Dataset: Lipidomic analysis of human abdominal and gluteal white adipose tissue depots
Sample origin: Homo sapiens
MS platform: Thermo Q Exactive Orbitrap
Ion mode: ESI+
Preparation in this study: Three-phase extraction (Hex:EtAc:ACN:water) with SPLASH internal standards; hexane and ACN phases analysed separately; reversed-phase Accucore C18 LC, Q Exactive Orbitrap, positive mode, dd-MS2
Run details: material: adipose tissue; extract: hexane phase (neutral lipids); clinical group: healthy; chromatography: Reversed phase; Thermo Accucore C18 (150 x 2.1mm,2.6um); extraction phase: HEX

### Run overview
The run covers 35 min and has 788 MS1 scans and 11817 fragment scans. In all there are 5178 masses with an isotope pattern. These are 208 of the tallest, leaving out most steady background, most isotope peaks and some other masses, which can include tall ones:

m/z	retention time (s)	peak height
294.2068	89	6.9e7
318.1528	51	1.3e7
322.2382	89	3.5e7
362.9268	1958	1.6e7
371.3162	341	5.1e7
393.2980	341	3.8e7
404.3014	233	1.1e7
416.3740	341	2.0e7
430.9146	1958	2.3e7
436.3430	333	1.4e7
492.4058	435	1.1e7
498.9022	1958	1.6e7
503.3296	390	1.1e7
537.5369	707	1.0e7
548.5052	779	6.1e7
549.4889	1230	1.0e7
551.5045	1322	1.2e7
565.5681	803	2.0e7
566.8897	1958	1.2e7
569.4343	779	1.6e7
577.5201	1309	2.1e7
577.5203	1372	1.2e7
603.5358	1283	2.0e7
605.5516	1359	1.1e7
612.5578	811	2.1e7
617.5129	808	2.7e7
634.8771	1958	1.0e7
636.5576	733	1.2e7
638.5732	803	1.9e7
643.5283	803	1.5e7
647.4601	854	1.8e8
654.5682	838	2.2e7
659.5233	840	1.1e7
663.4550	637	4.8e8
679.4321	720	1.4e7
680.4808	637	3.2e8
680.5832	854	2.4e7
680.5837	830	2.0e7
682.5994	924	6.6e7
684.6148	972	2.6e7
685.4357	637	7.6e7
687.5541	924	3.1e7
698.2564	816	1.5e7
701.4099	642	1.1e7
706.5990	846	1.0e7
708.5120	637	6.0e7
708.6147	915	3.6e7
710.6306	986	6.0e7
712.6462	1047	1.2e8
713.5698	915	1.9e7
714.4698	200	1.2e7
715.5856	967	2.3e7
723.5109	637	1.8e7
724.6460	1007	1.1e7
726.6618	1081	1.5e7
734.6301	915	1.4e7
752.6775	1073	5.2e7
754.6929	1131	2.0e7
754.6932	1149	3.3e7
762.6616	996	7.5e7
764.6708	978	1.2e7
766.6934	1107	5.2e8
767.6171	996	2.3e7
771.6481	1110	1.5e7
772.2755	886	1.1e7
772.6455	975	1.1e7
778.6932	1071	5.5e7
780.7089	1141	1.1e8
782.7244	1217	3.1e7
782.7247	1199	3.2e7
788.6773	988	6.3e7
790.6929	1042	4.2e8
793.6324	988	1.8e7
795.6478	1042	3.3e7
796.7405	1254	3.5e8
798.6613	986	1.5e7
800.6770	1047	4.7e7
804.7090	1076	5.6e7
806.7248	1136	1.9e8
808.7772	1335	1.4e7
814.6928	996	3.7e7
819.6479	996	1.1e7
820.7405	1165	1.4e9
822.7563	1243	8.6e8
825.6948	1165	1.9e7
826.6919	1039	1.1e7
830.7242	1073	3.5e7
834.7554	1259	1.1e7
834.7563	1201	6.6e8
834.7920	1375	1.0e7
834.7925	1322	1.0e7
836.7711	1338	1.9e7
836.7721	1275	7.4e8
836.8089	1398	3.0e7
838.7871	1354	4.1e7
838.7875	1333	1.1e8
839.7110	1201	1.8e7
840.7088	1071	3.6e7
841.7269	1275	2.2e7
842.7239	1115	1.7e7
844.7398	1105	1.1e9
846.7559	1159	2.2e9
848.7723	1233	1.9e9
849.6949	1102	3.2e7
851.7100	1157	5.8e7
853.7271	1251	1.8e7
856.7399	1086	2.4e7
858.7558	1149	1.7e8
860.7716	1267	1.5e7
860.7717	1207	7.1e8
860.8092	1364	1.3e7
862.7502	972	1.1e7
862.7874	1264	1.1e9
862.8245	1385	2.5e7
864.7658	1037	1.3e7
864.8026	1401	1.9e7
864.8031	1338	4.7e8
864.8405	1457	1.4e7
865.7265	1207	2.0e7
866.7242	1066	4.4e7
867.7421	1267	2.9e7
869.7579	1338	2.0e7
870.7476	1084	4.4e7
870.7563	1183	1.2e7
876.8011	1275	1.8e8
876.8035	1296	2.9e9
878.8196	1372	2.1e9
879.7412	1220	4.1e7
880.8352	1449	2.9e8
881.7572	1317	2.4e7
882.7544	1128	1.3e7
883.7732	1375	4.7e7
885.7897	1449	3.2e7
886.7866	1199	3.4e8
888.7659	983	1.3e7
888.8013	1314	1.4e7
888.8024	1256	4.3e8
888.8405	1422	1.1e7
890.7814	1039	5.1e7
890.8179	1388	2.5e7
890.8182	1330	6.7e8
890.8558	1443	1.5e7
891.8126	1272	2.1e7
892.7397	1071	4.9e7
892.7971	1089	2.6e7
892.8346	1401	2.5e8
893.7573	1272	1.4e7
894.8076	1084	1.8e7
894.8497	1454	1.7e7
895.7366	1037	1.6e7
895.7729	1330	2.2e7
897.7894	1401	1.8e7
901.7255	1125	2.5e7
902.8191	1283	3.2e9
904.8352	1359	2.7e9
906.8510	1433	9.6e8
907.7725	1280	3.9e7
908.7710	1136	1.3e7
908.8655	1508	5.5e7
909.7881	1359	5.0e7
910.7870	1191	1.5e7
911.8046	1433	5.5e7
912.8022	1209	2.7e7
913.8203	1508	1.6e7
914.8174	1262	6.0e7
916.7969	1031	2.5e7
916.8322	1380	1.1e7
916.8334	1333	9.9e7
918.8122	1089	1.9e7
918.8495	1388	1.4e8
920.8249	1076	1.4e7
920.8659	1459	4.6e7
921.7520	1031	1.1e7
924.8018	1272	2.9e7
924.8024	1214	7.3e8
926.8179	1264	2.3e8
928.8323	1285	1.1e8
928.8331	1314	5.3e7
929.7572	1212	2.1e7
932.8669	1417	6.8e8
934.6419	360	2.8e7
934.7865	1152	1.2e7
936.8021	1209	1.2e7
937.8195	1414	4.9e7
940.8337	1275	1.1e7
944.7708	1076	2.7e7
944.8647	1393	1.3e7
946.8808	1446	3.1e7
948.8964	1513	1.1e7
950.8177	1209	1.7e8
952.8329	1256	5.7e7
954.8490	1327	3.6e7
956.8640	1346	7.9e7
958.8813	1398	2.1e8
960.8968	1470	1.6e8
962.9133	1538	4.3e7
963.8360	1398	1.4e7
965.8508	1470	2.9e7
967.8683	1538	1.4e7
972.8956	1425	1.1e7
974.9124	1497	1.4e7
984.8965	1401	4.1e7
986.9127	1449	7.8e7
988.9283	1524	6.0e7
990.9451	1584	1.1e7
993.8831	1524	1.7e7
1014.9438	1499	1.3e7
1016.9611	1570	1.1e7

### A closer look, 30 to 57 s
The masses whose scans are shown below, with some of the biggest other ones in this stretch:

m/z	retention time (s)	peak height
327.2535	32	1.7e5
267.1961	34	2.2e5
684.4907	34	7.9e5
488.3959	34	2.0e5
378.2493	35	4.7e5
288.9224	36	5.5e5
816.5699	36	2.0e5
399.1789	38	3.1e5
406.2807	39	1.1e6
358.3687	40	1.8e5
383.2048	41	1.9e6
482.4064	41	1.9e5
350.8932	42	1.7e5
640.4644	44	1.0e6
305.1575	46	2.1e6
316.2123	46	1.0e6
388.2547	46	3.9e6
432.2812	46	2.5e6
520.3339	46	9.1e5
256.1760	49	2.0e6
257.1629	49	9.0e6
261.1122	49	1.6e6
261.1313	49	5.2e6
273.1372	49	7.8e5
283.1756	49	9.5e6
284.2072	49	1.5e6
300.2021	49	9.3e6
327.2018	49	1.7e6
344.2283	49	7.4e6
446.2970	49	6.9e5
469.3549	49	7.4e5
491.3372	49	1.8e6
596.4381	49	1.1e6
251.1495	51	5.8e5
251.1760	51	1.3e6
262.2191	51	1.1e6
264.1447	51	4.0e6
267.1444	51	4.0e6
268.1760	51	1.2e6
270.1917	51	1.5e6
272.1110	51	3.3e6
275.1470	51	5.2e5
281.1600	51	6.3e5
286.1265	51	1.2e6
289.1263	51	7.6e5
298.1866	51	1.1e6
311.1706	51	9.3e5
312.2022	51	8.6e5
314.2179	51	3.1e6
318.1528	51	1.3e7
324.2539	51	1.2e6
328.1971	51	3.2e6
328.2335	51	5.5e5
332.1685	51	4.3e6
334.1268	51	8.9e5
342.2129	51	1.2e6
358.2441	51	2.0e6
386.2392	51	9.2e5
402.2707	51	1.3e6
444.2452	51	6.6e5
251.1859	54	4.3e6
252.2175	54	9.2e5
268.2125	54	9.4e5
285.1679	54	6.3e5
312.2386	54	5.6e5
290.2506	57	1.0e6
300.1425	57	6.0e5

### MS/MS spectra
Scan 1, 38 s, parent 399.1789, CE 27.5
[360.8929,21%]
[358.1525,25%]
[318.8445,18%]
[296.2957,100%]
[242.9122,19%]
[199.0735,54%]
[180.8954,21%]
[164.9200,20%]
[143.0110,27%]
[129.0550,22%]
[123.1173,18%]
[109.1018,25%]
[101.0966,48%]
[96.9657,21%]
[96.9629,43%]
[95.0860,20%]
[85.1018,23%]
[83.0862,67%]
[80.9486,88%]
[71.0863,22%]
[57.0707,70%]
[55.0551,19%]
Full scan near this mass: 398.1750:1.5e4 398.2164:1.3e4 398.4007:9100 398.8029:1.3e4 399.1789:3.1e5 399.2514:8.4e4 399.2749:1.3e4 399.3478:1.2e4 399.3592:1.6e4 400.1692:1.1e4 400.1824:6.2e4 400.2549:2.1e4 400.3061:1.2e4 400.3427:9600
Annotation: The ion is C18H32KO7+. This ion alone may not settle the call.

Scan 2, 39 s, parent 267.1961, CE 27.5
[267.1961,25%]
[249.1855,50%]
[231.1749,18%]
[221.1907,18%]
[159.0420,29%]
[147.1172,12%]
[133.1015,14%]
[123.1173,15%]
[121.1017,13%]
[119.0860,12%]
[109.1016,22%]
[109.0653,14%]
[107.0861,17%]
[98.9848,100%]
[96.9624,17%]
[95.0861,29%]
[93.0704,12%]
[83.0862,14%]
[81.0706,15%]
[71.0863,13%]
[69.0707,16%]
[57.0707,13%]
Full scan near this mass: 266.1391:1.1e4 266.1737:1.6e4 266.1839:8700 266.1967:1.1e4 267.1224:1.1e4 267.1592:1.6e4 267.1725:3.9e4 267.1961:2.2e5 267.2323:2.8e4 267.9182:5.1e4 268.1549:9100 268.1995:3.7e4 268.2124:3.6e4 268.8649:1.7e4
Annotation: Assigned ions: 249.1855 C16H25O2+, 231.1749 C16H23O+, 221.1907 C15H25O+, 109.1016 C8H13+, 107.0861 C8H11+, 95.0861 C7H11+. The ion is C16H27O3+. Estimated probability 0.96.

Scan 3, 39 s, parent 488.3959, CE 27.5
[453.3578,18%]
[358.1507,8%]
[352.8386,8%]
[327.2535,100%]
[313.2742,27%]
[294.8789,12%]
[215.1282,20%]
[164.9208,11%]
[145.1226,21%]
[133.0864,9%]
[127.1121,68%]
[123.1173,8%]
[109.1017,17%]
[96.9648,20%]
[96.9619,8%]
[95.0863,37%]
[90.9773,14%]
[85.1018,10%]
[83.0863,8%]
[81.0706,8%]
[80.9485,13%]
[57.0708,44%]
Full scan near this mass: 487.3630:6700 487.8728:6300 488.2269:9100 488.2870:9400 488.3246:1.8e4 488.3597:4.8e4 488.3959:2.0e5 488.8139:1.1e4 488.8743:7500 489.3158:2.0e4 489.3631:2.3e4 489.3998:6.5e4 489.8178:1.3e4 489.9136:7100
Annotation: Peaks explained: 327.2535 C19H35O4+, 127.1121 C8H15O+, 95.0863 C7H11+, 57.0708 C4H9+. Tentative composition C27H54NO6+.

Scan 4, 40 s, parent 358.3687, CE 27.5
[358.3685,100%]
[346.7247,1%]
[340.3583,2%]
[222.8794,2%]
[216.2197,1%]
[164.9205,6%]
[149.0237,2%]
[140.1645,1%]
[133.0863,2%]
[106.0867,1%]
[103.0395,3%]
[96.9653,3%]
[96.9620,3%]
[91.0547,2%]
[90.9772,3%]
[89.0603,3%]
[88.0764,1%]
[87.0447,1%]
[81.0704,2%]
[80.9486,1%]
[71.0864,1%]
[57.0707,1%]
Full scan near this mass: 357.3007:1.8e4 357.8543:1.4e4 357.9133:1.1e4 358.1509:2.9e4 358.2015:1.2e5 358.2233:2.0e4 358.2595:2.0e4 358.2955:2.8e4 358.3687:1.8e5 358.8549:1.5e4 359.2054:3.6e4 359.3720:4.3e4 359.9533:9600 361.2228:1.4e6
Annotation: The ion is C22H48NO2+. This scan alone may not settle the call. The spectrum may be mixed.

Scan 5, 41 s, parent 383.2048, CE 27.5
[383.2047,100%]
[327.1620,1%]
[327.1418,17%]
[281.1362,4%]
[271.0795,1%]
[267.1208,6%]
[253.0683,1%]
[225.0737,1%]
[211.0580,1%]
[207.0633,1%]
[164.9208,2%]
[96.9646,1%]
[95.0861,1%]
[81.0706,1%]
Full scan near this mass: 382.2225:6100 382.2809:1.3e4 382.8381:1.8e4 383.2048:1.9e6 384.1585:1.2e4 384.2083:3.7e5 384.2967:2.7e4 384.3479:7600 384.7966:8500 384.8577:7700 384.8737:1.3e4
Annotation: Fragment formulas: 327.1418 C14H24NaO7+, 271.0795 C10H16NaO7+, 267.1208 C12H20NaO5+, 225.0737 C9H14NaO5+, 207.0633 C9H12NaO4+, 95.0861 C7H11+. Likely Tributyl citrate, CCCCOC(=O)CC(O)(CC(=O)OCCCC)C(=O)OCCCC (C18H32O7, [M+Na]+). Estimated probability 0.88. Class: Carboxylic acids and derivatives.
Structure candidates for C18H32O7 [M+Na]+, most likely first:
- Tributyl citrate, CCCCOC(=O)CC(O)(CC(=O)OCCCC)C(=O)OCCCC: 88%
- tris(2-methylpropyl) 2-hydroxypropane-1,2,3-tricarboxylate, CC(C)COC(=O)CC(O)(CC(=O)OCC(C)C)C(=O)OCC(C)C: 6%
- none of these: 6%

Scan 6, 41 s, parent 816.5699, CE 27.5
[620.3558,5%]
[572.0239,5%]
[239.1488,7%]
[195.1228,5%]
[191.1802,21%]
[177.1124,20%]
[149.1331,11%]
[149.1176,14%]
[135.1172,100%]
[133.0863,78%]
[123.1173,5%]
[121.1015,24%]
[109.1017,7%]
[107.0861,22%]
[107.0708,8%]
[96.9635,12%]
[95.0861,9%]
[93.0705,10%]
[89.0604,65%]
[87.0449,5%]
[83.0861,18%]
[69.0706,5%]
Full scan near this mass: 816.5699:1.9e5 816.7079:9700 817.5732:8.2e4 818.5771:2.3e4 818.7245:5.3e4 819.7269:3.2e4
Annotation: Tentative composition C40H82NO15+. This spectrum alone may not be enough to confirm it. Estimated probability 0.83.
Structure candidates for C40H78O15 [M+NH4]+, most likely first:
- CCCCCCCC(=O)OCCOCCOCCOCCOCCOCCOCCOCCOCCOCCOCCOCCOC(=O)CCCCCCC: 31%
- CCCCCCCCCC(=O)OCCOCCOCCOCCOCCOCCOCCOCCOCCOCCOCCOCCOC(=O)CCCCC: 8%
- CCCCC(CC)C(=O)OCCOCCOCCOCCOCCOCCOCCOCCOCCOCCOCCOCCOC(=O)C(CC)CCCC: 8%
- CCCCCCCC(=O)OCCOCCOCCOCCOCCOCCOCCOCCOCCOCCOCCOCCOC(=O)C(CC)CCCC: 6%
- none of these: 47%

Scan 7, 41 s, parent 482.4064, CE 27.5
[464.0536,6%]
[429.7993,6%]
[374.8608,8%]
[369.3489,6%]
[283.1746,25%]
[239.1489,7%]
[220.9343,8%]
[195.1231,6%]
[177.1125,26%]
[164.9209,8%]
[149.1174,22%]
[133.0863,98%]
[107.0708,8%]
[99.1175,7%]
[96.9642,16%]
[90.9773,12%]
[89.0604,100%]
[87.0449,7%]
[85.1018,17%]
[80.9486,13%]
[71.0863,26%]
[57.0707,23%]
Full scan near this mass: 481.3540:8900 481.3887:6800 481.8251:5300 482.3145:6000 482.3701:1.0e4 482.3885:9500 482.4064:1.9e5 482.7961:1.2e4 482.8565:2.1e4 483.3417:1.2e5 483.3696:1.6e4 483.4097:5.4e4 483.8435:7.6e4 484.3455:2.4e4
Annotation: Ion C25H56NO7+, likely [M+NH4]+ of C25H52O7; structure open. Estimated probability 0.89.
Structure candidates for C25H52O7 [M+NH4]+, most likely first:
- CCCCCCCCCCCCCOCCOCCOCCOCCOCCOCCO: 23%
- CCCCCCCCCCCC(C)OCCOCCOCCOCCOCCOCCO (in silico): 6%
- none of these: 71%

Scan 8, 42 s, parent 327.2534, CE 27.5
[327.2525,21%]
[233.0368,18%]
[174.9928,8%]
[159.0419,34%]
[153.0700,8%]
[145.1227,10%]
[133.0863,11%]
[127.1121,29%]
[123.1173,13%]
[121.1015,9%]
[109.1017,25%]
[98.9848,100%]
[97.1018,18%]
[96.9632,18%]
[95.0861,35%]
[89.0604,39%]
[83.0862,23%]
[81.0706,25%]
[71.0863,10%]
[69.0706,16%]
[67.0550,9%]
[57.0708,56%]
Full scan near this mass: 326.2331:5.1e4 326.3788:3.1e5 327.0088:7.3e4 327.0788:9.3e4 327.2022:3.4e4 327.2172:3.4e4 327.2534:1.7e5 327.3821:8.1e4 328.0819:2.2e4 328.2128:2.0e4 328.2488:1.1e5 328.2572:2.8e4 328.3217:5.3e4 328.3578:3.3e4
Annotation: Assigned ions: 127.1121 C8H15O+, 109.1017 C8H13+, 95.0861 C7H11+, 57.0708 C4H9+. Tentative composition C19H35O4+. May be an in-source fragment. Estimated probability 0.76. The spectrum may be mixed.

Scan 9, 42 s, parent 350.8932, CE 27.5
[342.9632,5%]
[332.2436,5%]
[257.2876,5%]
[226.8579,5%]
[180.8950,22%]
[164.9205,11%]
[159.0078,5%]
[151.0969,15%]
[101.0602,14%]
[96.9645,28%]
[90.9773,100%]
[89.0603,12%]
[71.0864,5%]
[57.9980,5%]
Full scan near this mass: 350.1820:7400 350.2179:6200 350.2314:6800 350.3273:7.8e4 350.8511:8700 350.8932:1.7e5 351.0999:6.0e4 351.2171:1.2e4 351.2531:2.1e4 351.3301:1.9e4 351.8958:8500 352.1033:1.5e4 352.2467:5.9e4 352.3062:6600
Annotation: Reads as inorganic or metal-containing ion. Estimated probability 0.80.

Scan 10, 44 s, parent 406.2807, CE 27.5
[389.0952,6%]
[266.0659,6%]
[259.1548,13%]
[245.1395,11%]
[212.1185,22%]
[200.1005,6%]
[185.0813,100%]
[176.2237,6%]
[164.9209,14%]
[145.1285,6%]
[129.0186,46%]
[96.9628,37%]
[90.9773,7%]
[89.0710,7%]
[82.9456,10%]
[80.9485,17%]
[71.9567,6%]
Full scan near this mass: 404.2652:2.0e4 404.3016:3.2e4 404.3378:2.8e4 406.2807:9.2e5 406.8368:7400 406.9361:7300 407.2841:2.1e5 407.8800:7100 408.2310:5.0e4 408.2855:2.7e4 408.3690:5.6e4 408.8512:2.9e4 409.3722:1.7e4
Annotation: Ion C20H40NO7+, likely [M+NH4]+ of C20H36O7; structure open. This scan alone may not settle the call. Estimated probability 0.89.
Structure candidates for C20H36O7 [M+NH4]+, most likely first:
- CCCCCCOC(=O)C(O)(CC(=O)OCCCC)CC(=O)OCCCC: 16%
- CCCCCCOC(=O)CC(O)(CC(=O)OCCCC)C(=O)OCCCC (in silico): 9%
- none of these: 75%

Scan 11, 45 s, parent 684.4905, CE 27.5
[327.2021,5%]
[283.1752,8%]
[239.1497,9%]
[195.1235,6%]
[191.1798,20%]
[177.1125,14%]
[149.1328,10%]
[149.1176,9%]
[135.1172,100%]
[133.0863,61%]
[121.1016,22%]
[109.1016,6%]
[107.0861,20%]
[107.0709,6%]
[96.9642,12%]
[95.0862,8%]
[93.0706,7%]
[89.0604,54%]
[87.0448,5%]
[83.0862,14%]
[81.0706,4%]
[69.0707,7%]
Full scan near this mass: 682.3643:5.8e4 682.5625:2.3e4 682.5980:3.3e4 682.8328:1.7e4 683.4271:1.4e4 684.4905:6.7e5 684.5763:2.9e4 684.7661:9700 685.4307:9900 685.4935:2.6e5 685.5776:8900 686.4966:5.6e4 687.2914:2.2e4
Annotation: Assigned product ions: 133.0863 C6H13O3+, 89.0604 C4H9O2+. Ion C34H70NO12+, likely [M+NH4]+ of C34H66O12; structure open. Estimated probability 0.70.
Structure candidates for C34H66O12 [M+NH4]+, most likely first:
- CC(C)CC(C)(C#CC(C)(CC(C)C)OCCOCCOCCOCCOCCO)OCCOCCOCCOCCOCCO: 35%
- none of these: 65%

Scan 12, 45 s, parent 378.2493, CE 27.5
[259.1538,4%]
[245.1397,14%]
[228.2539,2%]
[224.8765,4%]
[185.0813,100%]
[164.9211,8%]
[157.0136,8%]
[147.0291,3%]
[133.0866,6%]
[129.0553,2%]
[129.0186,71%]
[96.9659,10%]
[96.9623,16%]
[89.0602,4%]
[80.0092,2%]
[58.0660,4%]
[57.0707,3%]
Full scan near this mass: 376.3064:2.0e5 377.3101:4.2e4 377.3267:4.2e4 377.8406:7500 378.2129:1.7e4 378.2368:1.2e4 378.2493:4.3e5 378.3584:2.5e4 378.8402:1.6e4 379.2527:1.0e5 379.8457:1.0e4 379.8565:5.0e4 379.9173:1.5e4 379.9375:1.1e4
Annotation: Fragments: 185.0813 C9H13O4+, 129.0186 C5H5O4+. Likely Tributyl citrate, CCCCOC(=O)CC(O)(CC(=O)OCCCC)C(=O)OCCCC (C18H32O7, [M+NH4]+). Estimated probability 0.72. Class: Carboxylic acids and derivatives.
Structure candidates for C18H32O7 [M+NH4]+, most likely first:
- Tributyl citrate, CCCCOC(=O)CC(O)(CC(=O)OCCCC)C(=O)OCCCC: 72%
- tris(2-methylpropyl) 2-hydroxypropane-1,2,3-tricarboxylate, CC(C)COC(=O)CC(O)(CC(=O)OCC(C)C)C(=O)OCC(C)C: 5%
- dibutyl 2-(1-butylperoxyethenyl)-2-hydroxybutanedioate, C=C(OOCCCC)C(O)(CC(=O)OCCCC)C(=O)OCCCC: 3%
- none of these: 20%

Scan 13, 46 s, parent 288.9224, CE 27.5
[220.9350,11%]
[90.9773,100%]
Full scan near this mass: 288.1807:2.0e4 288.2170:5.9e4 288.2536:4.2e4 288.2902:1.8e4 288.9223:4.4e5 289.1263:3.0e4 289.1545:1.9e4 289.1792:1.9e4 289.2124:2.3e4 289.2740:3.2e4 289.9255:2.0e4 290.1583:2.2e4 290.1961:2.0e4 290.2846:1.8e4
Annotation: Reads as inorganic or metal-containing ion. This scan alone may not settle the call. Estimated probability 0.78.

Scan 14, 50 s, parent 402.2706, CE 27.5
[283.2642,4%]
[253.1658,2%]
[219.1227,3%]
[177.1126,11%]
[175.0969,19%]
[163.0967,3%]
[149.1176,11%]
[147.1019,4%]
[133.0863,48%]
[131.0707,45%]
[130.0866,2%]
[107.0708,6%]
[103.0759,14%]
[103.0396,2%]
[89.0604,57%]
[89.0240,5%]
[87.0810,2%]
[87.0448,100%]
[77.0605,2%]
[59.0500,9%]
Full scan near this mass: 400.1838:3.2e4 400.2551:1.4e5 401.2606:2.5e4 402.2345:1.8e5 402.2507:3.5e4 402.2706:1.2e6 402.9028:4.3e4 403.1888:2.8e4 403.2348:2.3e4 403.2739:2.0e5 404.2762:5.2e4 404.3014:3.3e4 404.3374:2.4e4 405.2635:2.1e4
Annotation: Peaks explained: 89.0604 C4H9O2+, 87.0448 C4H7O2+. Ion C17H40NO9+, likely [M+NH4]+ of C17H36O9; structure open. Estimated probability 0.86.
Structure candidates for C17H36O9 [M+NH4]+, most likely first:
- COCCOCCOCCOCCOCCOCCOCCOCCO: 28%
- none of these: 72%

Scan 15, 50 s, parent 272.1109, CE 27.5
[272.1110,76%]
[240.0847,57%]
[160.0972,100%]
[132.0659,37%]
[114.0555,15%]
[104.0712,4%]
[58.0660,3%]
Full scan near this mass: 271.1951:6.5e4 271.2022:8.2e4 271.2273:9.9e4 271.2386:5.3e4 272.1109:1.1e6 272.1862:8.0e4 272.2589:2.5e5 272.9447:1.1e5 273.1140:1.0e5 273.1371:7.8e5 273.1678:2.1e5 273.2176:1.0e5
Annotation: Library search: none. Formula candidates: C10H19NNaO6+ 0.71. The first would be C10H19NO6 as [M+Na]+. Assuming C10H19NNaO6+: peaks explained: 240.0847 C9H15NNaO5+, 160.0972 C7H14NO3+. Neutral losses: CH4O to 240.0847.

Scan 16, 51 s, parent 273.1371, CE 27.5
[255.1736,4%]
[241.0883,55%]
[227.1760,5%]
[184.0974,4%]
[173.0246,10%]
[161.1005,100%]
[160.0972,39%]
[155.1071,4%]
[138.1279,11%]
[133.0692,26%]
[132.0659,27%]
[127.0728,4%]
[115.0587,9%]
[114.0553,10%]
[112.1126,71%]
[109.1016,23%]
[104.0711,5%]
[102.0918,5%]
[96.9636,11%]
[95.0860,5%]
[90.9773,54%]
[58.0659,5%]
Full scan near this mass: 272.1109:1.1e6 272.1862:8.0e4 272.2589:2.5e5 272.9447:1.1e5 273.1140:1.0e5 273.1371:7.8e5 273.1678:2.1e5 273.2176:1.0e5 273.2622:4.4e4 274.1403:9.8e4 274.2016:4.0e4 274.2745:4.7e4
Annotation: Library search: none. No formula scored well. Fragments with one fitting formula: 138.1279 C9H16N+, 114.0553 C5H8NO2+, 112.1126 C7H14N+, 109.1016 C8H13+, 58.0659 C3H8N+.

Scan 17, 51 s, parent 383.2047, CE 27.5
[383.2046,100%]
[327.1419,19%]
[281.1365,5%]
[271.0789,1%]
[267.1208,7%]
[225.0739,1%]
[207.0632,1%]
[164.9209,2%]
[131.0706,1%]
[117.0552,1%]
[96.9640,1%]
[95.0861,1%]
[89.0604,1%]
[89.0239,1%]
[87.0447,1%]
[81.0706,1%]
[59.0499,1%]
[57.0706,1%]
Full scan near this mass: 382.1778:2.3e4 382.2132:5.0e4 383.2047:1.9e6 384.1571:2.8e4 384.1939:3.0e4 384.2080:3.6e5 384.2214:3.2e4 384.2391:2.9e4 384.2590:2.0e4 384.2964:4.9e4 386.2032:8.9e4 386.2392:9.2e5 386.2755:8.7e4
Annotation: Fragment formulas: 327.1419 C14H24NaO7+, 267.1208 C12H20NaO5+. Likely Tributyl citrate, CCCCOC(=O)CC(O)(CC(=O)OCCCC)C(=O)OCCCC (C18H32O7, [M+Na]+). Estimated probability 0.87.
Structure candidates for C18H32O7 [M+Na]+, most likely first:
- Tributyl citrate, CCCCOC(=O)CC(O)(CC(=O)OCCCC)C(=O)OCCCC: 87%
- tris(2-methylpropyl) 2-hydroxypropane-1,2,3-tricarboxylate, CC(C)COC(=O)CC(O)(CC(=O)OCC(C)C)C(=O)OCC(C)C: 6%
- none of these: 7%

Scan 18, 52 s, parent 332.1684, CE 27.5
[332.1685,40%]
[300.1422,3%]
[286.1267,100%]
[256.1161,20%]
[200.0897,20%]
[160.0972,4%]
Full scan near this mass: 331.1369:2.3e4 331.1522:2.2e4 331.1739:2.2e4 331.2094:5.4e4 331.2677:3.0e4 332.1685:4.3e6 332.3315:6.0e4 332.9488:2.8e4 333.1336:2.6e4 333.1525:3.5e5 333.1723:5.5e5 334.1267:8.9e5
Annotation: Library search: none. Formula candidates: C13H27NNaO7+ 0.62; C19H26NO2S+ 0.24. The first would be C13H27NO7 as [M+Na]+. Assuming C13H27NNaO7+: assigned product ions: 286.1267 C11H21NNaO6+, 256.1161 C10H19NNaO5+, 200.0897 C7H15NNaO4+. Neutral losses: C2H6O to 286.1267.

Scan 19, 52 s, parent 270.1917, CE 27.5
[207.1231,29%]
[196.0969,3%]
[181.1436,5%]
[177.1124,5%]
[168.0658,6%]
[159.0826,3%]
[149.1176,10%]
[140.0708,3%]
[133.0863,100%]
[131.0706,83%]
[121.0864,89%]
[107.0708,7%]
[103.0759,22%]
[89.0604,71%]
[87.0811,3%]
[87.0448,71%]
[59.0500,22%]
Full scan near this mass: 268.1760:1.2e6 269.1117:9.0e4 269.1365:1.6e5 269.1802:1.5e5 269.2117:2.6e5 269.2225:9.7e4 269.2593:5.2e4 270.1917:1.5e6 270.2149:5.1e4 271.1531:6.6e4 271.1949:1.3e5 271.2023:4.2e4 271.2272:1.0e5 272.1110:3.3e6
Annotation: Ion C11H28NO6+, likely [M+NH4]+ of C11H24O6; structure open. Estimated probability 0.89.

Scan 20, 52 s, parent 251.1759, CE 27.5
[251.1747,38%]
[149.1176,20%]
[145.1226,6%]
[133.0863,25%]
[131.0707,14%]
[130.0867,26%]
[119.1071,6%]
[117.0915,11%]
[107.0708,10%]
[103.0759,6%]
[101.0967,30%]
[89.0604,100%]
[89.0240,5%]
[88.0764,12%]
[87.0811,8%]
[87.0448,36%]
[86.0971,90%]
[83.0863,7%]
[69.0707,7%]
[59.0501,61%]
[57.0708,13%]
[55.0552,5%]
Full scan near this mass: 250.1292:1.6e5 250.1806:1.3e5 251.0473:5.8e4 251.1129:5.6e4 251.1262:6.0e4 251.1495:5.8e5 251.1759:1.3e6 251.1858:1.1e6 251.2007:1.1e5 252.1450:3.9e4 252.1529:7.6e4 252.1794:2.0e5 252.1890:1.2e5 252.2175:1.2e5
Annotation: Tentatively Lidocaine-N-Oxide, CC[N+]([O-])(CC)CC(=O)Nc1c(C)cccc1C (C14H22N2O2, [M+H]+). This scan alone may not settle the call. Estimated probability 0.51. The spectrum may be mixed.
Structure candidates for C14H22N2O2 [M+H]+, most likely first:
- Lidocaine-N-Oxide, CC[N+]([O-])(CC)CC(=O)Nc1c(C)cccc1C: 51%
- 3-Hydroxylidocaine, CCN(CC)CC(=O)Nc1c(C)ccc(O)c1C: 4%
- none of these: 45%

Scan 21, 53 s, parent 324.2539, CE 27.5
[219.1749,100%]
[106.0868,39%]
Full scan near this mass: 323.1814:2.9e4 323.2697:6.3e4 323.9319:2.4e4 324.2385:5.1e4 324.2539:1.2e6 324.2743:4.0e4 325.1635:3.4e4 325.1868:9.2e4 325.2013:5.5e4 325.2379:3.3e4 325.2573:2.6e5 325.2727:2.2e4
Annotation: Peaks explained: 219.1749 C15H23O+, 106.0868 C4H12NO2+. Tentatively 4-[[bis(2-hydroxyethyl)amino]methyl]-2,6-ditert-butylphenol, CC(C)(C)c1cc(CN(CCO)CCO)cc(C(C)(C)C)c1O (C19H33NO3, [M+H]+). Estimated probability 0.62. Class: Benzene and substituted derivatives.
Structure candidates for C19H33NO3 [M+H]+, most likely first:
- 4-[[bis(2-hydroxyethyl)amino]methyl]-2,6-ditert-butylphenol, CC(C)(C)c1cc(CN(CCO)CCO)cc(C(C)(C)C)c1O: 62%
- 2-[[bis(2-hydroxyethyl)amino]methyl]-4,6-ditert-butylphenol, CC(C)(C)c1cc(CN(CCO)CCO)c(O)c(C(C)(C)C)c1: 4%
- CC(C)(C)CC(C)(C)c1ccc(O)c(CN(CCO)CCO)c1: 4%
- none of these: 30%

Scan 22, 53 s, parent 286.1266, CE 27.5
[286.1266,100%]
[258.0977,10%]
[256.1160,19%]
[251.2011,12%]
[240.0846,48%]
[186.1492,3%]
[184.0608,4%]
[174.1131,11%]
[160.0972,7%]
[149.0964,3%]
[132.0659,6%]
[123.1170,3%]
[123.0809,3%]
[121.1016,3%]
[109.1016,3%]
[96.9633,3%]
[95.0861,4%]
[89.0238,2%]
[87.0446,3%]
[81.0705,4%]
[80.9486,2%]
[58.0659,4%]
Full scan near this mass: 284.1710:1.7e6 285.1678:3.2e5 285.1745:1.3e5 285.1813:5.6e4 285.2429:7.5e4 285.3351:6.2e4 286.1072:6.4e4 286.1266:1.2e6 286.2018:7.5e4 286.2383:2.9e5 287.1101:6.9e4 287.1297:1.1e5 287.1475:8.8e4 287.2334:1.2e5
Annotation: Tentative composition C11H21NNaO6+. This ion alone may not settle the call. Estimated probability 0.85.

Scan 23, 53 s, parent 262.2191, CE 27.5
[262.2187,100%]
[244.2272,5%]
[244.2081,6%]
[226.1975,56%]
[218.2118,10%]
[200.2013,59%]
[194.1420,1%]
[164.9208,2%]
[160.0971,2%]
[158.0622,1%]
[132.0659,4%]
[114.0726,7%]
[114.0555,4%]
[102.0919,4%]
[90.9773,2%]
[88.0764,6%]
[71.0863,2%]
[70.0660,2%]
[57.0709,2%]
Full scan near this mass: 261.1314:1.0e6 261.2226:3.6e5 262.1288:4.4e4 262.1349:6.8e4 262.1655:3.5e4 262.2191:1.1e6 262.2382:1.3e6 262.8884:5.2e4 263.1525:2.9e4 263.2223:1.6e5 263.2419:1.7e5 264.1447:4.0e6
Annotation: Tentative composition C14H30NO3+. What was isolated is the M+2 isotope of that ion. Estimated probability 0.73. The spectrum may be mixed.

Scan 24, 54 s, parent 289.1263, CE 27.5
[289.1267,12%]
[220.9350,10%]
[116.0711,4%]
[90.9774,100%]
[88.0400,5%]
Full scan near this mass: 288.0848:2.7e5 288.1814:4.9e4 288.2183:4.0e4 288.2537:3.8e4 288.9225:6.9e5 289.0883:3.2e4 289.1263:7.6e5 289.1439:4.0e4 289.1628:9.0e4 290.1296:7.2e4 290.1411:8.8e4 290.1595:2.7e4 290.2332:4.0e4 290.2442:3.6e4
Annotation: The ion is C11H22NaO7+. This ion alone may not settle the call. Much of the strong signal is not assigned to this ion. The spectrum may be mixed.

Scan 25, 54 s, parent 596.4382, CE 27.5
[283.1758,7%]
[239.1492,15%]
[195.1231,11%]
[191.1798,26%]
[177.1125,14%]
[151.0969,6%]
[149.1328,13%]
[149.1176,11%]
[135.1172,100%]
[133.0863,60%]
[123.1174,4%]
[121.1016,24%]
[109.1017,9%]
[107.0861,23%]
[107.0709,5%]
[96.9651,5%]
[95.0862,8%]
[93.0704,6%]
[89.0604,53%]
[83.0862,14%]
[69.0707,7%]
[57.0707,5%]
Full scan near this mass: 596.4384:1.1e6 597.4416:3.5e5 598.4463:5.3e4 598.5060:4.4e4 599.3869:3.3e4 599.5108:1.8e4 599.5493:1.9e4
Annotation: Fragment formulas: 191.1798 C14H23+, 133.0863 C6H13O3+, 107.0861 C8H11+, 89.0604 C4H9O2+. Tentative composition C30H62NO10+. Estimated probability 0.52.

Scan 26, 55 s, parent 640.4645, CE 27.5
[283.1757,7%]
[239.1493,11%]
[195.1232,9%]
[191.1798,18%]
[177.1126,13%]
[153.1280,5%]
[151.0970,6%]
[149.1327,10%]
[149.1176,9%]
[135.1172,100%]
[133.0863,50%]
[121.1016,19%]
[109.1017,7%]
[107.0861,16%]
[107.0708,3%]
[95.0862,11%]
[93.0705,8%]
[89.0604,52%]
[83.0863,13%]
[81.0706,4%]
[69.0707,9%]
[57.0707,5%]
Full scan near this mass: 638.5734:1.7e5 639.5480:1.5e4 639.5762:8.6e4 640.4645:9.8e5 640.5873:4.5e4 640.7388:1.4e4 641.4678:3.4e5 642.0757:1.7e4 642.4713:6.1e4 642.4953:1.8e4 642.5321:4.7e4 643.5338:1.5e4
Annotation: Tentative composition C32H66NO11+. This spectrum alone may not be enough to confirm it. Estimated probability 0.79.

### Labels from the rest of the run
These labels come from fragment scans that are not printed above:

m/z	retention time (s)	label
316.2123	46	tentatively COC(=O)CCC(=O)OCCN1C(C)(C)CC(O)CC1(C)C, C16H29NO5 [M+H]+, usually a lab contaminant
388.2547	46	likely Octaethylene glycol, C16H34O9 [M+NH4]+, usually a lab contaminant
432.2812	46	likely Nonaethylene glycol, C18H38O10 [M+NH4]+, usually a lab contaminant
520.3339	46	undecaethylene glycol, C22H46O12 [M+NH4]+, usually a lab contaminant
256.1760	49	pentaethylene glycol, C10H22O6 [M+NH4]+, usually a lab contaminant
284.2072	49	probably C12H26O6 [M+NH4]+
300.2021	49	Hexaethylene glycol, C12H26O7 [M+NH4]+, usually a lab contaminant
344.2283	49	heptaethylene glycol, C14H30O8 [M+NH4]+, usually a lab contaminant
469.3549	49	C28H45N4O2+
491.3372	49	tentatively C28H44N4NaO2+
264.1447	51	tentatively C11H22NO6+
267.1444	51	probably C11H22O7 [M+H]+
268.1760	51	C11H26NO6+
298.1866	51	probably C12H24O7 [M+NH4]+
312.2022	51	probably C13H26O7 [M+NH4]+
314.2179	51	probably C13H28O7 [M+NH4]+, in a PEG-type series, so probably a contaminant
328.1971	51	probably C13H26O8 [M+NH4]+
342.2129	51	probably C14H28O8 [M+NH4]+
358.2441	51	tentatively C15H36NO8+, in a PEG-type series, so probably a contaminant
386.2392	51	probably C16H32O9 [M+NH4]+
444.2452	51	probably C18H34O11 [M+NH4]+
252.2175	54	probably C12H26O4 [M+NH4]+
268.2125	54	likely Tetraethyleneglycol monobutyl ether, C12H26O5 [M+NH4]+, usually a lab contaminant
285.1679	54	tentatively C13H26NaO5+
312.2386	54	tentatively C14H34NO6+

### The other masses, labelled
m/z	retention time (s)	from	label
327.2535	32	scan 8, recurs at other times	tentatively C19H35O4+ (the spectrum may be mixed) (perhaps background, or a peak's tail)
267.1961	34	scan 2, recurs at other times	C16H27O3+ (perhaps background, or a peak's tail)
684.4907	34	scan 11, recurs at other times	probably C34H66O12 [M+NH4]+ (perhaps background, or a peak's tail)
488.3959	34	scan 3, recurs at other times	tentatively C27H54NO6+ (perhaps background, or a peak's tail)
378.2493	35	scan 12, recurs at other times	likely Tributyl citrate, C18H32O7 [M+NH4]+, usually a lab contaminant (perhaps background, or a peak's tail)
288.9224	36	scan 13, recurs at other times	probably an inorganic or metal-containing ion (perhaps background, or a peak's tail)
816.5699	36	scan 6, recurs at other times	tentatively C40H82NO15+ (perhaps background, or a peak's tail)
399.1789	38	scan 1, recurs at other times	probably C18H32KO7+ (perhaps background, or a peak's tail)
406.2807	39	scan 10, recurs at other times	probably C20H36O7 [M+NH4]+ (perhaps background, or a peak's tail)
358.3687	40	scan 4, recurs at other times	probably C22H48NO2+ (the spectrum may be mixed) (perhaps background, or a peak's tail)
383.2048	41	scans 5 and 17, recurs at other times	likely Tributyl citrate, C18H32O7 [M+Na]+, usually a lab contaminant (perhaps background, or a peak's tail)
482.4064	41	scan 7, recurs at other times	probably C25H52O7 [M+NH4]+ (perhaps background, or a peak's tail)
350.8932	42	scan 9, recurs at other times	probably an inorganic or metal-containing ion (perhaps background, or a peak's tail)
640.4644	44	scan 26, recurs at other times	tentatively C32H66NO11+ (perhaps background, or a peak's tail)
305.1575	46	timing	probably [M+Na]+ of the molecule that gives 300.2021 (Hexaethylene glycol), usually a lab contaminant
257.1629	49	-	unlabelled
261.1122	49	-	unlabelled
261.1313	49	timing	probably [M+Na]+ of the molecule that gives 256.1760 (pentaethylene glycol), usually a lab contaminant
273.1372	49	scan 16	unlabelled
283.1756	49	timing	probably [M+H]+ of the molecule that gives 300.2021 (Hexaethylene glycol), usually a lab contaminant
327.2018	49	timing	probably [M+H]+ of the molecule that gives 344.2283 (heptaethylene glycol), usually a lab contaminant
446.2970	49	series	probably an ethoxylated polymer, in a series with steps of C2H4O
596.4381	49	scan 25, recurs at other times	tentatively C30H62NO10+ (perhaps background, or a peak's tail)
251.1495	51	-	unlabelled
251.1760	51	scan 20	tentatively Lidocaine-N-Oxide, C14H22N2O2 [M+H]+ (the spectrum may be mixed)
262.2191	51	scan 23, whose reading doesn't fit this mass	unlabelled
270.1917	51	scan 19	probably C11H24O6 [M+NH4]+, in a PEG-type series, so probably a contaminant
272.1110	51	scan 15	unlabelled
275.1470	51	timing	probably [M+Na]+ of the molecule that gives 270.1917 (C11H24O6), in a PEG-type series, so probably a contaminant
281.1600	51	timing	probably [M+H]+ of the molecule that gives 298.1866 (C12H24O7)
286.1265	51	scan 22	tentatively C11H21NNaO6+
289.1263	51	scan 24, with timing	probably [M+Na]+ of the molecule that gives 267.1444 (C11H22O7)
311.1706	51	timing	probably [M+H]+ of the molecule that gives 328.1971 (C13H26O8)
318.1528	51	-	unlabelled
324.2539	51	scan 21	tentatively 4-[[bis(2-hydroxyethyl)amino]methyl]-2,6-ditert-butylphenol, C19H33NO3 [M+H]+, usually a lab contaminant
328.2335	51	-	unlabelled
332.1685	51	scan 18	unlabelled
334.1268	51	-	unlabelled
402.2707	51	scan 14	probably C17H36O9 [M+NH4]+, in a PEG-type series, so probably a contaminant
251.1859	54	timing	probably [M+H]+ of the molecule that gives 268.2125 (likely Tetraethyleneglycol monobutyl ether), usually a lab contaminant
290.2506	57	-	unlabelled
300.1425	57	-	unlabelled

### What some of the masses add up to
- At 49 s, 3 masses probably come from one molecule, Hexaethylene glycol (C12H26O7), usually a lab contaminant: 300.2021 [M+NH4]+, 283.1756 [M+H]+ and 305.1575 [M+Na]+.
- At 49 s, 2 masses probably come from one molecule, heptaethylene glycol (C14H30O8), usually a lab contaminant: 344.2283 [M+NH4]+ and 327.2018 [M+H]+.
- At 49 s, 2 masses probably come from one molecule, pentaethylene glycol (C10H22O6), usually a lab contaminant: 256.1760 [M+NH4]+ and 261.1313 [M+Na]+.
- At 51 s, 2 masses probably come from one molecule, C11H24O6, in a PEG-type series, so probably a contaminant: 270.1917 [M+NH4]+ and 275.1470 [M+Na]+.
- At 51 s, 2 masses probably come from one molecule, C11H22O7: 267.1444 [M+H]+ and 289.1263 [M+Na]+.
- At 51 s, 2 masses probably come from one molecule, C13H26O8: 328.1971 [M+NH4]+ and 311.1706 [M+H]+.
- At 51 s, 2 masses probably come from one molecule, C12H24O7: 298.1866 [M+NH4]+ and 281.1600 [M+H]+.
- At 54 s, 2 masses probably come from one molecule, likely Tetraethyleneglycol monobutyl ether (C12H26O5), usually a lab contaminant: 268.2125 [M+NH4]+ and 251.1859 [M+H]+.